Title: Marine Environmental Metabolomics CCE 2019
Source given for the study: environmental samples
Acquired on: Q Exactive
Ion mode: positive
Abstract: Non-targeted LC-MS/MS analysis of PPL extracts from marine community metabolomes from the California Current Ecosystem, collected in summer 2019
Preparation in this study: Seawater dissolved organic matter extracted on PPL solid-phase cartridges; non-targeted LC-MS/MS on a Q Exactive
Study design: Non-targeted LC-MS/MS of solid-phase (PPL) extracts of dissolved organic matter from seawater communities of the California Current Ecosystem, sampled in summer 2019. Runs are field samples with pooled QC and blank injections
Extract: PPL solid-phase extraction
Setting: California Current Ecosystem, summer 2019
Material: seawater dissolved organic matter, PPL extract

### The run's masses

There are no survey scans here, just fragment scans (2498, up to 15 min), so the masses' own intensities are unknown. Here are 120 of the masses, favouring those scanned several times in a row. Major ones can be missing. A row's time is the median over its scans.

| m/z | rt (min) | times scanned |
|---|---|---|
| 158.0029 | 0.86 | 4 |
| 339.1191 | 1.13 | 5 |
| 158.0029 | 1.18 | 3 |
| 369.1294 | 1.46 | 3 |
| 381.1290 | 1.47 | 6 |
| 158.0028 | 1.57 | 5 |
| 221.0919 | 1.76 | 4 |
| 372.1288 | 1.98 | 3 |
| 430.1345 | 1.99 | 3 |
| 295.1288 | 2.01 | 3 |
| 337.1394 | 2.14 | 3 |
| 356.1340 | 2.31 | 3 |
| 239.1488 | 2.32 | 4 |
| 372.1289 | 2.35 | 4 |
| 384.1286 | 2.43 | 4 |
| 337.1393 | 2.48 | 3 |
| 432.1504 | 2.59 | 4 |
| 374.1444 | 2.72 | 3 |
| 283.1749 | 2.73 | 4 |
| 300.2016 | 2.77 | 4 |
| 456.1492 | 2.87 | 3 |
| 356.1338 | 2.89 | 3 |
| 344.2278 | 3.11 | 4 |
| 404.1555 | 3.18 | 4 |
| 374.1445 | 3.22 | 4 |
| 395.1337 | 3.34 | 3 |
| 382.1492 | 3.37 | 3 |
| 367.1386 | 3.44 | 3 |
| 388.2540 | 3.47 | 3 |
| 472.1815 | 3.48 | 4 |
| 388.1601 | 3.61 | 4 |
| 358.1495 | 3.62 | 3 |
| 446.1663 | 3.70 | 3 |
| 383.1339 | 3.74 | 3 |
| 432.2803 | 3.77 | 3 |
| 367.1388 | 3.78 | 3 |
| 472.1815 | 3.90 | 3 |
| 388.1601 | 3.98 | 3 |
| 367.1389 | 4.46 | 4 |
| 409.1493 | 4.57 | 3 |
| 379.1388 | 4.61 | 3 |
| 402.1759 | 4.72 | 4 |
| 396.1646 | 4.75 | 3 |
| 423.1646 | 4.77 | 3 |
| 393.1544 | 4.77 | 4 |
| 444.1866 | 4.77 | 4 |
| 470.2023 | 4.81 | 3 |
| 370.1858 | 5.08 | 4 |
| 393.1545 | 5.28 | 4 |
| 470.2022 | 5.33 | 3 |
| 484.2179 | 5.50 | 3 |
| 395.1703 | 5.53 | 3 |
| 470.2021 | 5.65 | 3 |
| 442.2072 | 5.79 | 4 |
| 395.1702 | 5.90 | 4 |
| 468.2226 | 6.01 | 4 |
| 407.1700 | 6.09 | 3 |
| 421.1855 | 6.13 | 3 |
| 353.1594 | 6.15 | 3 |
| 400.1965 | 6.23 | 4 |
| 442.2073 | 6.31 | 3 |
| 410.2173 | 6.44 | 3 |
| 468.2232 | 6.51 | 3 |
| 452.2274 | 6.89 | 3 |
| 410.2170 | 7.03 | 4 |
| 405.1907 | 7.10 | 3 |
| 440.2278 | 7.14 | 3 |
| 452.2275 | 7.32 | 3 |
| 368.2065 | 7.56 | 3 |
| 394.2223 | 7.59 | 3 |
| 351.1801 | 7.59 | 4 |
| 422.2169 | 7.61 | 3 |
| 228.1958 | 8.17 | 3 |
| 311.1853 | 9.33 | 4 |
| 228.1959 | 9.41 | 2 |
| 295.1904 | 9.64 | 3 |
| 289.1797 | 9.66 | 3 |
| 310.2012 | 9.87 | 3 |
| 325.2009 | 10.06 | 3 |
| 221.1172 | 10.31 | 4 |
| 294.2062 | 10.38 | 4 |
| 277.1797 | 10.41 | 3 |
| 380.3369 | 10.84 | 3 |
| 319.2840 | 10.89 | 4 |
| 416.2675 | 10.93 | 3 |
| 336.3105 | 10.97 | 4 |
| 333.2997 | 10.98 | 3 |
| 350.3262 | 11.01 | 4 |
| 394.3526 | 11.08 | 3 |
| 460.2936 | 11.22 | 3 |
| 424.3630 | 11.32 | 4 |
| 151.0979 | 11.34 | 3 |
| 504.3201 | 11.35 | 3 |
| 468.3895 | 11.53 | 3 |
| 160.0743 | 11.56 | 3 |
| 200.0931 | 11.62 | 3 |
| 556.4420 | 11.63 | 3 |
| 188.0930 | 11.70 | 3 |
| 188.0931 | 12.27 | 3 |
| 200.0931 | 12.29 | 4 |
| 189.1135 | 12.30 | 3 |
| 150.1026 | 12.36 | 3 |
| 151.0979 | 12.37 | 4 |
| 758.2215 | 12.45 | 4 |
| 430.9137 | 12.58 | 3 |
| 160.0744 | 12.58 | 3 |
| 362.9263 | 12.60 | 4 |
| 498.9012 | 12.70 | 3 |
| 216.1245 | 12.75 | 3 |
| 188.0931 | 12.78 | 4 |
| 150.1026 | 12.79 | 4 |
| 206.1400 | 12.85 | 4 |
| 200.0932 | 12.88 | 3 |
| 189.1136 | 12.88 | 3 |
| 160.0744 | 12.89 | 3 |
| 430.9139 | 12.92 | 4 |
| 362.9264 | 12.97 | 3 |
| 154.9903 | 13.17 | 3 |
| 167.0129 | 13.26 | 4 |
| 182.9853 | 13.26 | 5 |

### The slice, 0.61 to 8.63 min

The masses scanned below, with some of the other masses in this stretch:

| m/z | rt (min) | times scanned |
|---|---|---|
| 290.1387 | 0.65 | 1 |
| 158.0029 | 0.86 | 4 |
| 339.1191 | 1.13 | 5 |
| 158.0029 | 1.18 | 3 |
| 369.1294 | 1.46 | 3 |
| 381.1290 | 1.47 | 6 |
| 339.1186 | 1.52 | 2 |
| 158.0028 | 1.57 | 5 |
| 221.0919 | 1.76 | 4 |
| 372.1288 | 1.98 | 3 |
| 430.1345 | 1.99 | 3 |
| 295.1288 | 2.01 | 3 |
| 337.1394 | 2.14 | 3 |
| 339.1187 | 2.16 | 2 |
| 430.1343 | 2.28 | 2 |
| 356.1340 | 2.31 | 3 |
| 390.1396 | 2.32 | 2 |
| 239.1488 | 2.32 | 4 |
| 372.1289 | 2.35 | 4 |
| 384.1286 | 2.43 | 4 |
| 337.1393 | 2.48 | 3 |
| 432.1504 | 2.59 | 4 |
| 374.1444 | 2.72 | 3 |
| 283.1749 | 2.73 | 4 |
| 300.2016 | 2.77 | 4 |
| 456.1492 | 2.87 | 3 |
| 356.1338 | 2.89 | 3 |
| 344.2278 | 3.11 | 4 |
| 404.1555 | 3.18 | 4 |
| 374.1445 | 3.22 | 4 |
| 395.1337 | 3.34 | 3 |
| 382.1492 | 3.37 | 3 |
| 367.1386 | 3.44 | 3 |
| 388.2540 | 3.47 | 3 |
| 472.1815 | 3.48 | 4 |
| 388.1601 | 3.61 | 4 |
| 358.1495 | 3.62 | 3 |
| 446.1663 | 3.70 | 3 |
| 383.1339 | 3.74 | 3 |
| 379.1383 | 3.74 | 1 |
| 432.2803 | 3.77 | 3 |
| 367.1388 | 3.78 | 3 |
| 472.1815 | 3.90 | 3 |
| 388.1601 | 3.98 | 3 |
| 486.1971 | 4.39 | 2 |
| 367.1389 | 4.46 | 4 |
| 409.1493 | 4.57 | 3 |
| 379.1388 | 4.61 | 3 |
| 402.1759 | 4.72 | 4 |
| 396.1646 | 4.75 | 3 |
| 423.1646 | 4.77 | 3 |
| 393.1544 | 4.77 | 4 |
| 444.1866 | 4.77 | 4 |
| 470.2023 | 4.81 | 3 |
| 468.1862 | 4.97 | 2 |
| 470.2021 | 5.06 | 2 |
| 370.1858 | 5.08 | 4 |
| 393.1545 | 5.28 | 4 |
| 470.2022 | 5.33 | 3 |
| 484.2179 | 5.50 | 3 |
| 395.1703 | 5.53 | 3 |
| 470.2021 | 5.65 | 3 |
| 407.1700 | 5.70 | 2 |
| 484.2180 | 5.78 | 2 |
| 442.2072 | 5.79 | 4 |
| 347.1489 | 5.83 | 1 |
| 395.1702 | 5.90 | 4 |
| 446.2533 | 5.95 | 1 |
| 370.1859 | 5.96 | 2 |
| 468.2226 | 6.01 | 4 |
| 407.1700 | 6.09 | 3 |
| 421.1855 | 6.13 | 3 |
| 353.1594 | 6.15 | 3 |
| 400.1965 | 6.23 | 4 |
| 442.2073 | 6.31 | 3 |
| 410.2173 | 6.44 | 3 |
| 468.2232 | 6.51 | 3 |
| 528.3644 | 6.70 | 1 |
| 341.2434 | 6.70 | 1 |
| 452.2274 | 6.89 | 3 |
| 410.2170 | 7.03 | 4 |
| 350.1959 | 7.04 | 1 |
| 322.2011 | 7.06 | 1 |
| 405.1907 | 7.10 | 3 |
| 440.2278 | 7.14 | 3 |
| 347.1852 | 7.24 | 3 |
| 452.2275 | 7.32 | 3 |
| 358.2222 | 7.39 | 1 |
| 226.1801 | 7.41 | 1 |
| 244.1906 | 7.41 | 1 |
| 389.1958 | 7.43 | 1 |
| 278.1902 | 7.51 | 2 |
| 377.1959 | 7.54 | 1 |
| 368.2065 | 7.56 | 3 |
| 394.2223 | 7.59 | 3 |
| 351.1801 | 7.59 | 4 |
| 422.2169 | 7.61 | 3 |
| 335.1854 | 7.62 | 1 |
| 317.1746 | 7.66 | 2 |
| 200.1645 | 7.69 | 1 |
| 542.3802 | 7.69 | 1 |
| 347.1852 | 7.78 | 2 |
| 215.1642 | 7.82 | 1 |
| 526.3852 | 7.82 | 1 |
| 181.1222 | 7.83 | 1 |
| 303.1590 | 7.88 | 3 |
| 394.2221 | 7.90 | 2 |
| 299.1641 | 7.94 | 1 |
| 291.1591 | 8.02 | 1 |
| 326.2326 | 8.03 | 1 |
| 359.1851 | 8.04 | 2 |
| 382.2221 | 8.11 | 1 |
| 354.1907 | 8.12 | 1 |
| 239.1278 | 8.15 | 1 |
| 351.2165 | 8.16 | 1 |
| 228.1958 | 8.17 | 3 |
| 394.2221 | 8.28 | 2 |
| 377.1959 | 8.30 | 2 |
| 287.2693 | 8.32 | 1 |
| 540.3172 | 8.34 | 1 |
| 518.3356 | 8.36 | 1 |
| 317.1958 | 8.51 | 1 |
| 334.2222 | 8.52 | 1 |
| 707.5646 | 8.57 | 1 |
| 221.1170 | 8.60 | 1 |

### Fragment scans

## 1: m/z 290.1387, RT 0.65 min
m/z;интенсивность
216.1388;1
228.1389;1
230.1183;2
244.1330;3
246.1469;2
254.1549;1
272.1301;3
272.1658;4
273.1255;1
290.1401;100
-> Ion formula probably C16H20NO4+.

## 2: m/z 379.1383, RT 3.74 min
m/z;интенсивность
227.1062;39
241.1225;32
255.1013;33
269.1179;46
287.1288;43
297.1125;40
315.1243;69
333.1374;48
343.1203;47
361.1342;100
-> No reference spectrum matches. Formula: undetermined. Mass differences fit CH2O2 + H2O to 315.1243.

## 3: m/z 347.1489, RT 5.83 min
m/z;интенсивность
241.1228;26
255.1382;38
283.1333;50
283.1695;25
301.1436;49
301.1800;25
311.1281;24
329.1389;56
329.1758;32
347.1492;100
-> The ion is C19H23O6+. Confidence 1.00.
Fragment ions: 347.1492 C19H23O6+ precursor; 329.1389 C19H21O5+ (loss of H2O); 311.1281 C19H19O4+ (loss of 2 H2O); 301.1436 C18H21O4+ (loss of CH2O2); 283.1333 C18H19O3+ (loss of CH2O2 + H2O); 255.1382 C17H19O2+ (loss of C2H4O4); 241.1228 C16H17O2+

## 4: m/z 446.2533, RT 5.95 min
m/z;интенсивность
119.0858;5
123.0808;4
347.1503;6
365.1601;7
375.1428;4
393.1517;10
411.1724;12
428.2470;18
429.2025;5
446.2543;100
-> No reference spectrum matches. Formula: undetermined. By mass alone: 123.0808 C8H11O+, 119.0858 C9H11+.

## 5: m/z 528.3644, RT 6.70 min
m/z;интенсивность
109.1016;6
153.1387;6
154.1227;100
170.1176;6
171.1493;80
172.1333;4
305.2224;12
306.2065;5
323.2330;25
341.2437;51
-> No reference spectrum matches. Formula candidates: C27H50N3O7+ 0.34. By mass alone: 171.1493 C9H19N2O+, 170.1176 C9H16NO2+, 154.1227 C9H16NO+, 153.1387 C9H17N2+, 109.1016 C8H13+.

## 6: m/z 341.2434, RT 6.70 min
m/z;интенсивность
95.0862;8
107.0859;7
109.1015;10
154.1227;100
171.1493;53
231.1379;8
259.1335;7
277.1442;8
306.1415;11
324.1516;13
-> Ion formula probably C18H33N2O4+. Confidence 0.85.
Fragment ions: 231.1379 C15H19O2+; 171.1493 C9H19N2O+; 154.1227 C9H16NO+; 109.1015 C8H13+; 107.0859 C8H11+; 95.0862 C7H11+

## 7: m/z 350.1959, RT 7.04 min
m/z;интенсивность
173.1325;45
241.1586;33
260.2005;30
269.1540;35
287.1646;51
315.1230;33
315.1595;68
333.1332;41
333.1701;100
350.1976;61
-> The ion is C19H28NO5+. Confidence 1.00.
Fragment ions: 350.1976 C19H28NO5+ precursor; 333.1701 C19H25O5+ (loss of NH3); 315.1595 C19H23O4+ (loss of H2O + NH3); 287.1646 C18H23O3+ (loss of CH5NO2); 269.1540 C18H21O2+; 241.1586 C17H21O+; 173.1325 C13H17+

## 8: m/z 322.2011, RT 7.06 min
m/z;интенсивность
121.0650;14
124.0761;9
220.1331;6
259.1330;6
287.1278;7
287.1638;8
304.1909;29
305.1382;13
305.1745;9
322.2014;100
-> The ion is C18H28NO4+. Confidence 1.00.
Fragment ions: 322.2014 C18H28NO4+ precursor; 304.1909 C18H26NO3+ (loss of H2O); 259.1330 C16H19O3+; 220.1331 C13H18NO2+; 124.0761 C7H10NO+; 121.0650 C8H9O+

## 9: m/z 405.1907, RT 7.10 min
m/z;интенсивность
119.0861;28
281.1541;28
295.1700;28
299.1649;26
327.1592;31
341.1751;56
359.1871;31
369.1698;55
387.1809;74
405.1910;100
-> The ion is C22H29O7+. Confidence 0.99.
Fragment ions: 405.1910 C22H29O7+ precursor; 387.1809 C22H27O6+ (loss of H2O); 369.1698 C22H25O5+ (loss of 2 H2O); 359.1871 C21H27O5+ (loss of CH2O2); 341.1751 C21H25O4+ (loss of CH2O2 + H2O); 327.1592 C20H23O4+ (loss of C2H6O3); 299.1649 C19H23O3+; 295.1700 C20H23O2+; 281.1541 C19H21O2+; 119.0861 C9H11+

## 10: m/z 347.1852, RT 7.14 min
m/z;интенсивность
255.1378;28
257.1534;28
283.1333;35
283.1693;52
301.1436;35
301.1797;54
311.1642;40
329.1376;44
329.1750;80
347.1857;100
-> The ion is C20H27O5+. Confidence 1.00.
Fragment ions: 347.1857 C20H27O5+ precursor; 329.1750 C20H25O4+ (loss of H2O); 301.1436 C18H21O4+ (loss of C2H6O); 283.1693 C19H23O2+ (loss of CH2O2 + H2O); 283.1333 C18H19O3+

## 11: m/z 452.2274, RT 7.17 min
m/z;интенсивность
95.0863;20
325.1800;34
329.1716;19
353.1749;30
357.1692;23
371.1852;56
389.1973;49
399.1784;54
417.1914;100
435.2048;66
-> C23H34NO8+; most likely C23H30O8 as [M+NH4]+. No structure assigned. Confidence 0.95.
Fragment ions: 417.1914 C23H29O7+ (loss of H2O + NH3); 389.1973 C22H29O6+ (loss of CH5NO2); 353.1749 C22H25O4+; 325.1800 C21H25O3+; 95.0863 C7H11+

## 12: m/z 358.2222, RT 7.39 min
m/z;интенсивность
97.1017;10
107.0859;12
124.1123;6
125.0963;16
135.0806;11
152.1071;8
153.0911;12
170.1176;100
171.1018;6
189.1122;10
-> C18H32NO6+; most likely C18H31NO6 as [M+H]+. No structure assigned. Confidence 0.97.
Fragment ions: 189.1122 C9H17O4+; 171.1018 C9H15O3+; 170.1176 C9H16NO2+; 153.0911 C9H13O2+; 152.1071 C9H14NO+; 135.0806 C9H11O+; 125.0963 C8H13O+; 124.1123 C8H14N+; 107.0859 C8H11+; 97.1017 C7H13+

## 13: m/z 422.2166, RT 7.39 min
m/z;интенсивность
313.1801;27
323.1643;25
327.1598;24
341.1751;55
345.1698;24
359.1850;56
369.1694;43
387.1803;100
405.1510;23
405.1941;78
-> C22H32NO7+; most likely C22H28O7 as [M+NH4]+. No structure assigned. Confidence 0.96.
Fragment ions: 387.1803 C22H27O6+ (loss of H2O + NH3); 345.1698 C20H25O5+ (loss of C2H7NO2); 341.1751 C21H25O4+; 327.1598 C20H23O4+; 323.1643 C21H23O3+; 313.1801 C20H25O3+

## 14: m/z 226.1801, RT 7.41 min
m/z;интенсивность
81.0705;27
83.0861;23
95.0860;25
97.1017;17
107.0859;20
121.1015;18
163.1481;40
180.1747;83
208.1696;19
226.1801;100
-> The ion is C13H24NO2+. Confidence 1.00.
Fragment ions: 226.1801 C13H24NO2+ precursor; 208.1696 C13H22NO+ (loss of H2O); 180.1747 C12H22N+ (loss of CH2O2); 163.1481 C12H19+ (loss of CH5NO2); 121.1015 C9H13+; 107.0859 C8H11+; 97.1017 C7H13+; 95.0860 C7H11+; 83.0861 C6H11+; 81.0705 C6H9+
Possible structures (probability): 0.09 13-amino-13-oxotridecanoic acid, NC(=O)CCCCCCCCCCCC(=O)O as [M+H-H2O]+ (in silico); 0.03 azacyclotetradecane-2,14-dione, O=C1CCCCCCCCCCCC(=O)N1 as [M+H]+; 0.03 12-(methylamino)-12-oxododecanoic acid, CNC(=O)CCCCCCCCCCC(=O)O as [M+H-H2O]+; 0.85 other

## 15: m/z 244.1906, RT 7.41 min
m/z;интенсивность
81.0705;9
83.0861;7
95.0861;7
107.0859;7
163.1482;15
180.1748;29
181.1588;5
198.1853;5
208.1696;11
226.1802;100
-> C13H26NO3+; most likely C13H25NO3 as [M+H]+. No structure assigned. Confidence 0.99. Class: Fatty Acyls.
Fragment ions: 226.1802 C13H24NO2+ (loss of H2O); 208.1696 C13H22NO+ (loss of 2 H2O); 198.1853 C12H24NO+ (loss of CH2O2); 181.1588 C12H21O+ (loss of CH5NO2); 180.1748 C12H22N+ (loss of CH2O2 + H2O); 163.1482 C12H19+; 107.0859 C8H11+; 95.0861 C7H11+; 83.0861 C6H11+; 81.0705 C6H9+
Possible structures for C13H25NO3 [M+H]+ (probability): 0.21 13-amino-13-oxotridecanoic acid, NC(=O)CCCCCCCCCCCC(=O)O (in silico); 0.79 other

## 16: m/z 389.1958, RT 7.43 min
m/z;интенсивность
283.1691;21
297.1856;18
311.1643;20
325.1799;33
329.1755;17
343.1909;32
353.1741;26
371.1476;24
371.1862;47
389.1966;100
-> The ion is C22H29O6+. Confidence 0.99.
Fragment ions: 389.1966 C22H29O6+ precursor; 371.1862 C22H27O5+ (loss of H2O); 343.1909 C21H27O4+ (loss of CH2O2); 329.1755 C20H25O4+ (loss of C2H4O2); 311.1643 C20H23O3+ (loss of C2H6O3); 297.1856 C20H25O2+ (loss of C2H4O4)

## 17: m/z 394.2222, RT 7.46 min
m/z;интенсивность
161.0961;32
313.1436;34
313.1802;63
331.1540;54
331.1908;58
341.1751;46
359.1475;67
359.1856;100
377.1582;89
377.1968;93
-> C21H32NO6+; most likely C21H28O6 as [M+NH4]+. No structure assigned. Confidence 0.97.
Fragment ions: 377.1968 C21H29O6+ (loss of NH3); 359.1856 C21H27O5+ (loss of H2O + NH3); 341.1751 C21H25O4+ (loss of 2 H2O + NH3); 331.1908 C20H27O4+ (loss of CH5NO2); 313.1802 C20H25O3+; 313.1436 C19H21O4+; 161.0961 C11H13O+

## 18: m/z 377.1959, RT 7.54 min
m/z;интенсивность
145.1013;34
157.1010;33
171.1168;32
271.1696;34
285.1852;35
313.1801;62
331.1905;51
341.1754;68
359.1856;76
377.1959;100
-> Appears at about the same time as scan 17, and the two masses fit one molecule, C21H28O6, as [M+NH4]+ there and [M+H]+ here. So this ion is probably C21H29O6+.
Fragment ions: 377.1959 C21H29O6+ precursor; 359.1856 C21H27O5+ (loss of H2O); 341.1754 C21H25O4+ (loss of 2 H2O); 331.1905 C20H27O4+ (loss of CH2O2); 313.1801 C20H25O3+ (loss of CH2O2 + H2O); 285.1852 C19H25O2+ (loss of C2H4O4); 271.1696 C18H23O2+; 171.1168 C13H15+; 157.1010 C12H13+; 145.1013 C11H13+

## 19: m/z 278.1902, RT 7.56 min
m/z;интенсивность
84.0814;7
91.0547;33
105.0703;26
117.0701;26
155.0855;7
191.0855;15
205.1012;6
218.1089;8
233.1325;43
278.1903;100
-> The ion is C20H24N+. Confidence 1.00. Class: Dibenzocycloheptenes.
Fragment ions: 278.1903 C20H24N+ precursor; 233.1325 C18H17+ (loss of C2H7N); 218.1089 C17H14+•; 205.1012 C16H13+ (loss of C4H11N); 191.0855 C15H11+ (loss of C5H13N); 155.0855 C12H11+; 117.0701 C9H9+; 105.0703 C8H9+; 91.0547 C7H7+; 84.0814 C5H10N+

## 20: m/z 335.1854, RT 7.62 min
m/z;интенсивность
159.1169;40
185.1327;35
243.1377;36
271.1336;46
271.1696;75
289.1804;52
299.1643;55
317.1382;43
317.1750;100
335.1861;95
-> The ion is C19H27O5+. Confidence 1.00.
Fragment ions: 335.1861 C19H27O5+ precursor; 317.1750 C19H25O4+ (loss of H2O); 299.1643 C19H23O3+ (loss of 2 H2O); 289.1804 C18H25O3+ (loss of CH2O2); 271.1696 C18H23O2+ (loss of CH2O2 + H2O); 271.1336 C17H19O3+; 185.1327 C14H17+; 159.1169 C12H15+

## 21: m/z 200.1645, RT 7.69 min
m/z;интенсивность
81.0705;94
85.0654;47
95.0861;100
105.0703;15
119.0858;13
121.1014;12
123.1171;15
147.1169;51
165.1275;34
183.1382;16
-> The ion is C11H22NO2+. Confidence 0.96.
Fragment ions: 183.1382 C11H19O2+ (loss of NH3); 165.1275 C11H17O+ (loss of H2O + NH3); 147.1169 C11H15+ (loss of 2 H2O + NH3); 123.1171 C9H15+ (loss of C2H7NO2); 121.1014 C9H13+; 119.0858 C9H11+; 105.0703 C8H9+; 95.0861 C7H11+; 85.0654 C5H9O+; 81.0705 C6H9+

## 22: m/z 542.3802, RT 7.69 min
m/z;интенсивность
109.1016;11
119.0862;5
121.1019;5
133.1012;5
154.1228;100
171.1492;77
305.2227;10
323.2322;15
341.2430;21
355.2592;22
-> Ion formula probably C28H52N3O7+. Confidence 0.76.
Fragment ions: 355.2592 C19H35N2O4+; 305.2227 C18H29N2O2+; 171.1492 C9H19N2O+; 154.1228 C9H16NO+; 133.1012 C10H13+; 121.1019 C9H13+; 119.0862 C9H11+; 109.1016 C8H13+

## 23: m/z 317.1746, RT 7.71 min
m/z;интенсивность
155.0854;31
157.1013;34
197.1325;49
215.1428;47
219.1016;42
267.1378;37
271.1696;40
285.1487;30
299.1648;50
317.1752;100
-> The ion is C19H25O4+. Confidence 1.00.
Fragment ions: 317.1752 C19H25O4+ precursor; 299.1648 C19H23O3+ (loss of H2O); 285.1487 C18H21O3+ (loss of CH4O); 271.1696 C18H23O2+ (loss of CH2O2); 267.1378 C18H19O2+; 219.1016 C13H15O3+ (loss of C6H10O); 215.1428 C15H19O+; 197.1325 C15H17+; 157.1013 C12H13+; 155.0854 C12H11+

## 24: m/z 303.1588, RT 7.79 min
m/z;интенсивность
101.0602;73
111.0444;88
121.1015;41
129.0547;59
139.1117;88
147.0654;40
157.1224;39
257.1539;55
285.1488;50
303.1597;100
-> The ion is C18H23O4+. Confidence 1.00.
Fragment ions: 303.1597 C18H23O4+ precursor; 285.1488 C18H21O3+ (loss of H2O); 257.1539 C17H21O2+ (loss of CH2O2); 157.1224 C9H17O2+; 147.0654 C6H11O4+; 139.1117 C9H15O+; 129.0547 C6H9O3+; 121.1015 C9H13+; 111.0444 C6H7O2+; 101.0602 C5H9O2+

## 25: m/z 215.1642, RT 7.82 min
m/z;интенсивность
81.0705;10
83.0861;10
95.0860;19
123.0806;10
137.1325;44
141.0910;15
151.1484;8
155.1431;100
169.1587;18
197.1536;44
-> C12H23O3+; most likely C12H22O3 as [M+H]+. No structure assigned. Confidence 0.97.
Fragment ions: 197.1536 C12H21O2+ (loss of H2O); 169.1587 C11H21O+ (loss of CH2O2); 155.1431 C10H19O+ (loss of C2H4O2); 151.1484 C11H19+ (loss of CH2O2 + H2O); 141.0910 C8H13O2+ (loss of C4H10O); 137.1325 C10H17+ (loss of C2H6O3); 95.0860 C7H11+; 83.0861 C6H11+; 81.0705 C6H9+

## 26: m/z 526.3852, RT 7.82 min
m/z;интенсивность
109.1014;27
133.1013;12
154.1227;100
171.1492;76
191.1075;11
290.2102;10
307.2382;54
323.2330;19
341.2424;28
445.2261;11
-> Ion formula probably C28H52N3O6+. Confidence 0.84.
Fragment ions: 323.2330 C18H31N2O3+; 307.2382 C18H31N2O2+; 191.1075 C12H15O2+; 171.1492 C9H19N2O+; 154.1227 C9H16NO+; 133.1013 C10H13+; 109.1014 C8H13+

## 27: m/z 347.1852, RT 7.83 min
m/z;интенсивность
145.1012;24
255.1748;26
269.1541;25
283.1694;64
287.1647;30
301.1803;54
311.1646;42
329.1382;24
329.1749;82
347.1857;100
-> The ion is C20H27O5+. Confidence 1.00.
Fragment ions: 347.1857 C20H27O5+ precursor; 329.1749 C20H25O4+ (loss of H2O); 311.1646 C20H23O3+ (loss of 2 H2O); 301.1803 C19H25O3+ (loss of CH2O2); 287.1647 C18H23O3+ (loss of C2H4O2); 283.1694 C19H23O2+ (loss of CH2O2 + H2O); 269.1541 C18H21O2+ (loss of C2H6O3); 255.1748 C18H23O+ (loss of C2H4O4); 145.1012 C11H13+

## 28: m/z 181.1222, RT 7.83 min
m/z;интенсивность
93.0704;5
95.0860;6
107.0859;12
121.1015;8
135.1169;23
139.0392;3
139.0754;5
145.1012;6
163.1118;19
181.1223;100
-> Putatively Dihydroactinidiolide (C11H16O2, [M+H]+): C1(=O)C=C2C(C)(C)CCCC2(C)O1 No standard was run, so an isomer is possible. Belongs to Organoheterocyclic compounds > Benzofurans.
Fragment ions: 181.1223 C11H17O2+ precursor; 163.1118 C11H15O+ (loss of H2O); 145.1012 C11H13+ (loss of 2 H2O); 139.0754 C8H11O2+ (loss of C3H6); 135.1169 C10H15+ (loss of CH2O2); 121.1015 C9H13+ (loss of C2H4O2); 107.0859 C8H11+ (loss of C3H6O2); 95.0860 C7H11+ (loss of C4H6O2); 93.0704 C7H9+ (loss of C4H8O2)

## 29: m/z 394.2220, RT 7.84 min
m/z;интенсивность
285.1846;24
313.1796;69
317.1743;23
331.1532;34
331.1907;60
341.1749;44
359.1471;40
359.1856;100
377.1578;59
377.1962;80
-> C21H32NO6+; most likely C21H28O6 as [M+NH4]+. No structure assigned. Confidence 0.97.
Fragment ions: 377.1962 C21H29O6+ (loss of NH3); 359.1856 C21H27O5+ (loss of H2O + NH3); 341.1749 C21H25O4+ (loss of 2 H2O + NH3); 331.1907 C20H27O4+ (loss of CH5NO2)

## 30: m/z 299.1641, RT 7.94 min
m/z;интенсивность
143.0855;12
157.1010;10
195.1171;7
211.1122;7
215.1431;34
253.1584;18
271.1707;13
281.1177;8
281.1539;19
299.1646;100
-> The ion is C19H23O3+. Confidence 1.00.
Fragment ions: 299.1646 C19H23O3+ precursor; 281.1539 C19H21O2+ (loss of H2O); 271.1707 C18H23O2+ (loss of CO); 215.1431 C15H19O+ (loss of C4H4O2); 211.1122 C15H15O+ (loss of C4H8O2); 195.1171 C15H15+; 157.1010 C12H13+; 143.0855 C11H11+

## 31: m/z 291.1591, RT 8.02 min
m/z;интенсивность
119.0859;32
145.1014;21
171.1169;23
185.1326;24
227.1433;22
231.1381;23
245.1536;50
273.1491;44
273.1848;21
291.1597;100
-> The ion is C17H23O4+. Confidence 1.00.
Fragment ions: 291.1597 C17H23O4+ precursor; 273.1491 C17H21O3+ (loss of H2O); 245.1536 C16H21O2+ (loss of CH2O2); 231.1381 C15H19O2+ (loss of C2H4O2); 227.1433 C16H19O+ (loss of CH2O2 + H2O); 185.1326 C14H17+; 171.1169 C13H15+; 145.1014 C11H13+; 119.0859 C9H11+

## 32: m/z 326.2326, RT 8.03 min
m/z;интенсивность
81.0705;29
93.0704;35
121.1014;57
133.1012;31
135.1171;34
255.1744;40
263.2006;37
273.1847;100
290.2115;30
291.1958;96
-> The ion is C18H32NO4+. Confidence 0.99.
Fragment ions: 291.1958 C18H27O3+ (loss of H2O + NH3); 290.2115 C18H28NO2+ (loss of 2 H2O); 263.2006 C17H27O2+ (loss of CH5NO2); 255.1744 C18H23O+; 135.1171 C10H15+; 133.1012 C10H13+; 121.1014 C9H13+; 93.0704 C7H9+; 81.0705 C6H9+

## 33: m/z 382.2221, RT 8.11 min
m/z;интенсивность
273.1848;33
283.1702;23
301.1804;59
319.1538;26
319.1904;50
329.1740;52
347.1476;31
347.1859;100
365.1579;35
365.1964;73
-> C20H32NO6+; most likely C20H28O6 as [M+NH4]+. No structure assigned. Confidence 0.96.
Fragment ions: 365.1964 C20H29O6+ (loss of NH3); 347.1859 C20H27O5+ (loss of H2O + NH3); 301.1804 C19H25O3+; 283.1702 C19H23O2+; 273.1848 C18H25O2+

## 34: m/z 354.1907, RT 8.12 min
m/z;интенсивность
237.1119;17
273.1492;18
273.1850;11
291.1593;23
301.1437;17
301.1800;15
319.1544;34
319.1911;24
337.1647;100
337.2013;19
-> C18H28NO6+; most likely C18H24O6 as [M+NH4]+. No structure assigned. Confidence 0.98.
Fragment ions: 337.1647 C18H25O6+ (loss of NH3); 319.1544 C18H23O5+ (loss of H2O + NH3); 301.1437 C18H21O4+ (loss of 2 H2O + NH3); 291.1593 C17H23O4+ (loss of CH5NO2); 273.1492 C17H21O3+

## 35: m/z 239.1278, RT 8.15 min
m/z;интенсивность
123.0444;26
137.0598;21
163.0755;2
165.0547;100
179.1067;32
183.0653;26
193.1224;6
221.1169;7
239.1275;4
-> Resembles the [M+H]+ spectrum of 1-[3-hydroxy-2-(2-hydroxypropan-2-yl)-2,3-dihydro-1-benzofuran-5-yl]ethanone (CC(=O)c1ccc2c(c1)C(O)C(C(C)(C)O)O2, m/z 237.1121); the precursor differs by +H2. That gives C13H18O4 ([M+H]+). Treat the relationship as a lead only.
Fragment ions: 239.1275 C13H19O4+ precursor; 193.1224 C12H17O2+ (loss of CH2O2); 183.0653 C9H11O4+ (loss of C4H8); 179.1067 C11H15O2+ (loss of C2H4O2); 165.0547 C9H9O3+ (loss of C4H10O); 163.0755 C10H11O2+ (loss of C3H8O2); 137.0598 C8H9O2+; 123.0444 C7H7O2+

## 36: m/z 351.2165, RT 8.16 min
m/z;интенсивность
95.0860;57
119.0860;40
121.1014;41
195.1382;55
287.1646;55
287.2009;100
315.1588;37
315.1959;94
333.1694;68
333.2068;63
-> The ion is C20H31O5+. Confidence 1.00.
Fragment ions: 333.2068 C20H29O4+ (loss of H2O); 315.1959 C20H27O3+ (loss of 2 H2O); 287.2009 C19H27O2+ (loss of CH2O2 + H2O); 287.1646 C18H23O3+; 195.1382 C12H19O2+; 121.1014 C9H13+; 119.0860 C9H11+; 95.0860 C7H11+

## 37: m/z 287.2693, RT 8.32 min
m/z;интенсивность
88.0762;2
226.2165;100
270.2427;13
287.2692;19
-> C16H35N2O2+; most likely C16H34N2O2 as [M+H]+. No structure assigned. Confidence 0.99.
Fragment ions: 287.2692 C16H35N2O2+ precursor; 270.2427 C16H32NO2+ (loss of NH3); 226.2165 C14H28NO+ (loss of C2H7NO)
Possible structures for C16H34N2O2 [M+H]+ (probability): 0.23 N-[2-(2-hydroxyethylamino)ethyl]dodecanamide, CCCCCCCCCCCC(=O)NCCNCCO; 0.77 other

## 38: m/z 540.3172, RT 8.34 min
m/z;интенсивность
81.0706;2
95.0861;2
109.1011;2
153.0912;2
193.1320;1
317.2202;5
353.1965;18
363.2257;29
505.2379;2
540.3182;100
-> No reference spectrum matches. Formula candidates: C28H46NO9+ 0.49. By mass alone: 109.1011 C8H13+, 95.0861 C7H11+, 81.0706 C6H9+.

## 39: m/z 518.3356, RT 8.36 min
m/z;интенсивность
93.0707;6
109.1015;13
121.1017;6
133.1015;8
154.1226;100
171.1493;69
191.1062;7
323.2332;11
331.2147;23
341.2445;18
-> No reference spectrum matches. Formula: undetermined. By mass alone: 171.1493 C9H19N2O+, 133.1015 C10H13+, 121.1017 C9H13+, 109.1015 C8H13+.

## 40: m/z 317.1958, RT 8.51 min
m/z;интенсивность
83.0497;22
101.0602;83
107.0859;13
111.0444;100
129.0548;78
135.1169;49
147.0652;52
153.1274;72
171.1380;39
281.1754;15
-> C16H29O6+; most likely C16H28O6 as [M+H]+. No structure assigned. Confidence 0.96.
Fragment ions: 281.1754 C16H25O4+ (loss of 2 H2O); 171.1380 C10H19O2+; 153.1274 C10H17O+; 147.0652 C6H11O4+; 135.1169 C10H15+; 129.0548 C6H9O3+; 111.0444 C6H7O2+; 107.0859 C8H11+; 101.0602 C5H9O2+; 83.0497 C5H7O+

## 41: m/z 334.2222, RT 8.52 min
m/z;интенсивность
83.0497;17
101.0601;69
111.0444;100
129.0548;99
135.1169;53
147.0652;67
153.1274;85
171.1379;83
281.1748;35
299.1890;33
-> Appears at about the same time as scan 40, and the two masses fit one molecule, C16H28O6, as [M+H]+ there and [M+NH4]+ here. That would make the ion C16H32NO6+.
Fragment ions: 281.1748 C16H25O4+ (loss of 2 H2O + NH3); 171.1379 C10H19O2+; 153.1274 C10H17O+; 147.0652 C6H11O4+; 135.1169 C10H15+; 129.0548 C6H9O3+; 111.0444 C6H7O2+; 101.0601 C5H9O2+; 83.0497 C5H7O+
Possible structures for C16H28O6 [M+NH4]+ (probability): 0.17 O=C(O)CCCCCCCCCOC(=O)CCCCC(=O)O (in silico); 0.83 other

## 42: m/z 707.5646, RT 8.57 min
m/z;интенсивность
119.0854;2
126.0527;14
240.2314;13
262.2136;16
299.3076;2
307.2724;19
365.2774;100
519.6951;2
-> The ion is C38H76N4NaO6+. Confidence 0.98. Class: Carboxylic acids and derivatives.
Fragment ions: 365.2774 C16H37N4O5+; 262.2136 C12H28N3O3+; 126.0527 C4H9NNaO2+

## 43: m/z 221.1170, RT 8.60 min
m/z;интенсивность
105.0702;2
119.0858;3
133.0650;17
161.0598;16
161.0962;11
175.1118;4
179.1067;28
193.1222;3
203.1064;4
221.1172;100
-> The ion is C13H17O3+. Confidence 1.00.
Fragment ions: 221.1172 C13H17O3+ precursor; 203.1064 C13H15O2+ (loss of H2O); 193.1222 C12H17O2+ (loss of CO); 179.1067 C11H15O2+ (loss of C2H2O); 175.1118 C12H15O+ (loss of CH2O2); 161.0962 C11H13O+ (loss of C2H4O2); 161.0598 C10H9O2+ (loss of C3H8O); 133.0650 C9H9O+ (loss of C4H8O2); 119.0858 C9H11+; 105.0702 C8H9+

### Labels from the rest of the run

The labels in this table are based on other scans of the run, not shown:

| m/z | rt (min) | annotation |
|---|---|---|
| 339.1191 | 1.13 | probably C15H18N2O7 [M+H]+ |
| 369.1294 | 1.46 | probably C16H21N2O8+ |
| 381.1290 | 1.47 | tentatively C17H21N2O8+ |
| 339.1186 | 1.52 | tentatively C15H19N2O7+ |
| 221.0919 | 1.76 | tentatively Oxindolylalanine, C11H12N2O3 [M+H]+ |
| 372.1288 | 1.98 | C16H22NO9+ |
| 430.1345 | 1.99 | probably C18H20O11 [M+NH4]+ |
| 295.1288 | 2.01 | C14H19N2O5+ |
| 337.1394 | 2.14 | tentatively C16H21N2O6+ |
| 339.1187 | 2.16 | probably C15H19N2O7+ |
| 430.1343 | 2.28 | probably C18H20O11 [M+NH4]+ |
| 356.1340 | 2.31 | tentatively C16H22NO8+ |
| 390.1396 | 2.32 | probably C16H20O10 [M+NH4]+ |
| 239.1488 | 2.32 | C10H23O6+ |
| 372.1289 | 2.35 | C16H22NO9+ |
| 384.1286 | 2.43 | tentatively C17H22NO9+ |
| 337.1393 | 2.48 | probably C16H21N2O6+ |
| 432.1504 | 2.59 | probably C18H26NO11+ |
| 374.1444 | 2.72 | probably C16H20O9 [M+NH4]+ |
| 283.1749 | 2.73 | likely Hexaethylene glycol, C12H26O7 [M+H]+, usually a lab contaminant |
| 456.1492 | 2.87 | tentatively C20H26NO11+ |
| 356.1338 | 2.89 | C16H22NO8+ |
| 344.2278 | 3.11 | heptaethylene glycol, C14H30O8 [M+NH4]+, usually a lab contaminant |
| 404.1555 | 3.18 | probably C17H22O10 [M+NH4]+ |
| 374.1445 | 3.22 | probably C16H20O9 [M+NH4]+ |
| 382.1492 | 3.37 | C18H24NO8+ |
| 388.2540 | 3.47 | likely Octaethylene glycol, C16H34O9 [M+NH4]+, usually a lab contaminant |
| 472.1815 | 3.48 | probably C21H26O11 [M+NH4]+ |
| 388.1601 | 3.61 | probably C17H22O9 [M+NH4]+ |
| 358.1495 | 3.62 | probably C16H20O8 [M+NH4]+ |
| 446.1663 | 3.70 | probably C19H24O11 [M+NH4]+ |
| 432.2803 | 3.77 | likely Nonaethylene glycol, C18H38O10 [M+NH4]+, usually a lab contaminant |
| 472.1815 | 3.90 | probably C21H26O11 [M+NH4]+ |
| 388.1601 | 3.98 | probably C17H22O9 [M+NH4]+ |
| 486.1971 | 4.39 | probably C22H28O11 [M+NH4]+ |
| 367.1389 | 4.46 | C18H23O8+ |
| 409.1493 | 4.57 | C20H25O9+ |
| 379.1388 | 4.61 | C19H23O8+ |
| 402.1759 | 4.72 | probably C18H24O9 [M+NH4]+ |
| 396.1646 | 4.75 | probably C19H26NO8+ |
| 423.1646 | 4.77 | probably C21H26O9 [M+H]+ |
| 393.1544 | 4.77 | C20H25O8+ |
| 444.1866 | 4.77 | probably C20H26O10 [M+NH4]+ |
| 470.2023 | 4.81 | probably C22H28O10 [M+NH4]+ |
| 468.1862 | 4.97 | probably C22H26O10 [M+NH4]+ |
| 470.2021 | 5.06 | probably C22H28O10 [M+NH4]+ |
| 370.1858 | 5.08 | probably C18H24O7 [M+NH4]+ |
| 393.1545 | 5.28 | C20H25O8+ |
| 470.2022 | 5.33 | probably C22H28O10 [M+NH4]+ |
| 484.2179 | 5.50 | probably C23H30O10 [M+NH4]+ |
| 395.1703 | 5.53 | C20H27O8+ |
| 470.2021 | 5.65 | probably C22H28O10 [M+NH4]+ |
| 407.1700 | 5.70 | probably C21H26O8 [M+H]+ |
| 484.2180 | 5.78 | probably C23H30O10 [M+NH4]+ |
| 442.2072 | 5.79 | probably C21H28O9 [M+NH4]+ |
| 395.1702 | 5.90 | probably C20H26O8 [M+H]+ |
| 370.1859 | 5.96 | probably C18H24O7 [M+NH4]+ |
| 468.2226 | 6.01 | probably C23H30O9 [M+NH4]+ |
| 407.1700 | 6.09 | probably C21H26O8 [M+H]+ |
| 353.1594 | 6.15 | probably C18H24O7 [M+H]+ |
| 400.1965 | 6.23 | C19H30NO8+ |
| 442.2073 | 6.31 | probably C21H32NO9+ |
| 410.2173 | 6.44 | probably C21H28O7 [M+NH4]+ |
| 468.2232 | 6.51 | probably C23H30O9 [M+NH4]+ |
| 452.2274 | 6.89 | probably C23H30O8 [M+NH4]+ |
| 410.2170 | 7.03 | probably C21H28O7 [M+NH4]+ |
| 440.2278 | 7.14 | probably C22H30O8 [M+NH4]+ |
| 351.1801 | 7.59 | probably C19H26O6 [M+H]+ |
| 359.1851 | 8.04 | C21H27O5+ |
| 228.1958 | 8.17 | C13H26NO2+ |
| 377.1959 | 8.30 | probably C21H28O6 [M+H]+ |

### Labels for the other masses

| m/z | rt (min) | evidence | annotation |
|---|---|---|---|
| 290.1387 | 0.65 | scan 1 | tentatively C16H20NO4+ |
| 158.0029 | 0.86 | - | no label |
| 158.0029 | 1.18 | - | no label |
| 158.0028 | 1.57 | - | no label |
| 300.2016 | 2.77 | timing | probably [M+NH4]+ of the molecule that gives 283.1749 (likely Hexaethylene glycol), usually a lab contaminant |
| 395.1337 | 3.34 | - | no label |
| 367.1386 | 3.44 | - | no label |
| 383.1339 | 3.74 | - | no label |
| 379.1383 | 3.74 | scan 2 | no label |
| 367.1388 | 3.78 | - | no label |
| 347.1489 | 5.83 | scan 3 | C19H23O6+ |
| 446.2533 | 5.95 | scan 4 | no label |
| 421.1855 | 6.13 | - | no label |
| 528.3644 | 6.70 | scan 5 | no label |
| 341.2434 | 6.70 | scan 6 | tentatively C18H33N2O4+ |
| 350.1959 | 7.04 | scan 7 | C19H28NO5+ |
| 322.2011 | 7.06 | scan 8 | C18H28NO4+ |
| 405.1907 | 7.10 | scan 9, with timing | probably [M+H-H2O]+ of the molecule that gives 440.2278 (C22H30O8) |
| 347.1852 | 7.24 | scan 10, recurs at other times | C20H27O5+ (perhaps background, or a peak's tail) |
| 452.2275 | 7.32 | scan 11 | probably C23H30O8 [M+NH4]+ |
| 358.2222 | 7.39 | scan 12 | probably C18H31NO6 [M+H]+ |
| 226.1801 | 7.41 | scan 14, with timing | probably [M+H-H2O]+ of the molecule that gives 244.1906 (C13H25NO3) |
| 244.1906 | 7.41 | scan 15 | probably C13H25NO3 [M+H]+ |
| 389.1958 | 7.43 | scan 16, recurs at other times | C22H29O6+ (perhaps background, or a peak's tail) |
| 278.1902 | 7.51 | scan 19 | C20H24N+ |
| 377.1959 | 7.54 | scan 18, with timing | probably [M+H]+ of the molecule that gives 394.2223 (C21H28O6) |
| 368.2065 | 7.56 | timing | probably [M+NH4]+ of the molecule that gives 351.1801 (C19H26O6) |
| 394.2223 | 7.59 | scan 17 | probably C21H28O6 [M+NH4]+ |
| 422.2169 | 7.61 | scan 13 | probably C22H28O7 [M+NH4]+ |
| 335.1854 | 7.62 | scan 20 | C19H27O5+ |
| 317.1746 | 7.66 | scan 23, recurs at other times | C19H25O4+ (perhaps background, or a peak's tail) |
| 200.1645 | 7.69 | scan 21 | C11H22NO2+ |
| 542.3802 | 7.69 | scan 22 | tentatively C28H52N3O7+ |
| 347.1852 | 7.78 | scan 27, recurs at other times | C20H27O5+ (perhaps background, or a peak's tail) |
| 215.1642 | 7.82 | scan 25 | probably C12H22O3 [M+H]+ |
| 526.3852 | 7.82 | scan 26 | tentatively C28H52N3O6+ |
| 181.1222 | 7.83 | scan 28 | putatively Dihydroactinidiolide, C11H16O2 [M+H]+ |
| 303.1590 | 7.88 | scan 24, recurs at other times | C18H23O4+ (perhaps background, or a peak's tail) |
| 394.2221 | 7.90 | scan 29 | probably C21H28O6 [M+NH4]+ |
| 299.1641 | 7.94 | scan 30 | C19H23O3+ |
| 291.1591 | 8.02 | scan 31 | C17H23O4+ |
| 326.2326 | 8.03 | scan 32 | C18H32NO4+ |
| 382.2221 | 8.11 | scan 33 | probably C20H28O6 [M+NH4]+ |
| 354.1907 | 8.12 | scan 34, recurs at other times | probably C18H24O6 [M+NH4]+ (perhaps background, or a peak's tail) |
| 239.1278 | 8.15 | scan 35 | probably C13H18O4 [M+H]+ |
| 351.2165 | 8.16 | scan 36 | C20H31O5+ |
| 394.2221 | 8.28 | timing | probably [M+NH4]+ of the molecule that gives 377.1959 (C21H28O6) |
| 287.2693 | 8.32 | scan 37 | probably C16H34N2O2 [M+H]+ |
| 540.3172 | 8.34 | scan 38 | no label |
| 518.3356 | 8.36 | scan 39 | no label |
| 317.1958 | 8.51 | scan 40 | probably C16H28O6 [M+H]+ |
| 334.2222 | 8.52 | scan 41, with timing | probably [M+NH4]+ of the molecule that gives 317.1958 (C16H28O6) |
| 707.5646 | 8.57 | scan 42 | C38H76N4NaO6+ |
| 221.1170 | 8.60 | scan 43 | C13H17O3+ |

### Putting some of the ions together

- At 2.73 min, 2 masses probably come from one molecule, likely Hexaethylene glycol (C12H26O7), usually a lab contaminant: 283.1749 [M+H]+ and 300.2016 [M+NH4]+.
- At 7.14 min, 2 masses probably come from one molecule, C22H30O8: 440.2278 [M+NH4]+ and 405.1907 [M+H-H2O]+.
- At 7.41 min, 2 masses probably come from one molecule, C13H25NO3: 244.1906 [M+H]+ and 226.1801 [M+H-H2O]+.
- At 7.59 min, 2 masses probably come from one molecule, C21H28O6: 394.2223 [M+NH4]+ and 377.1959 [M+H]+.
- At 7.59 min, 2 masses probably come from one molecule, C19H26O6: 351.1801 [M+H]+ and 368.2065 [M+NH4]+.
- At 8.30 min, 2 masses probably come from one molecule, C21H28O6: 377.1959 [M+H]+ and 394.2221 [M+NH4]+.
- At 8.51 min, 2 masses probably come from one molecule, C16H28O6: 317.1958 [M+H]+ and 334.2222 [M+NH4]+.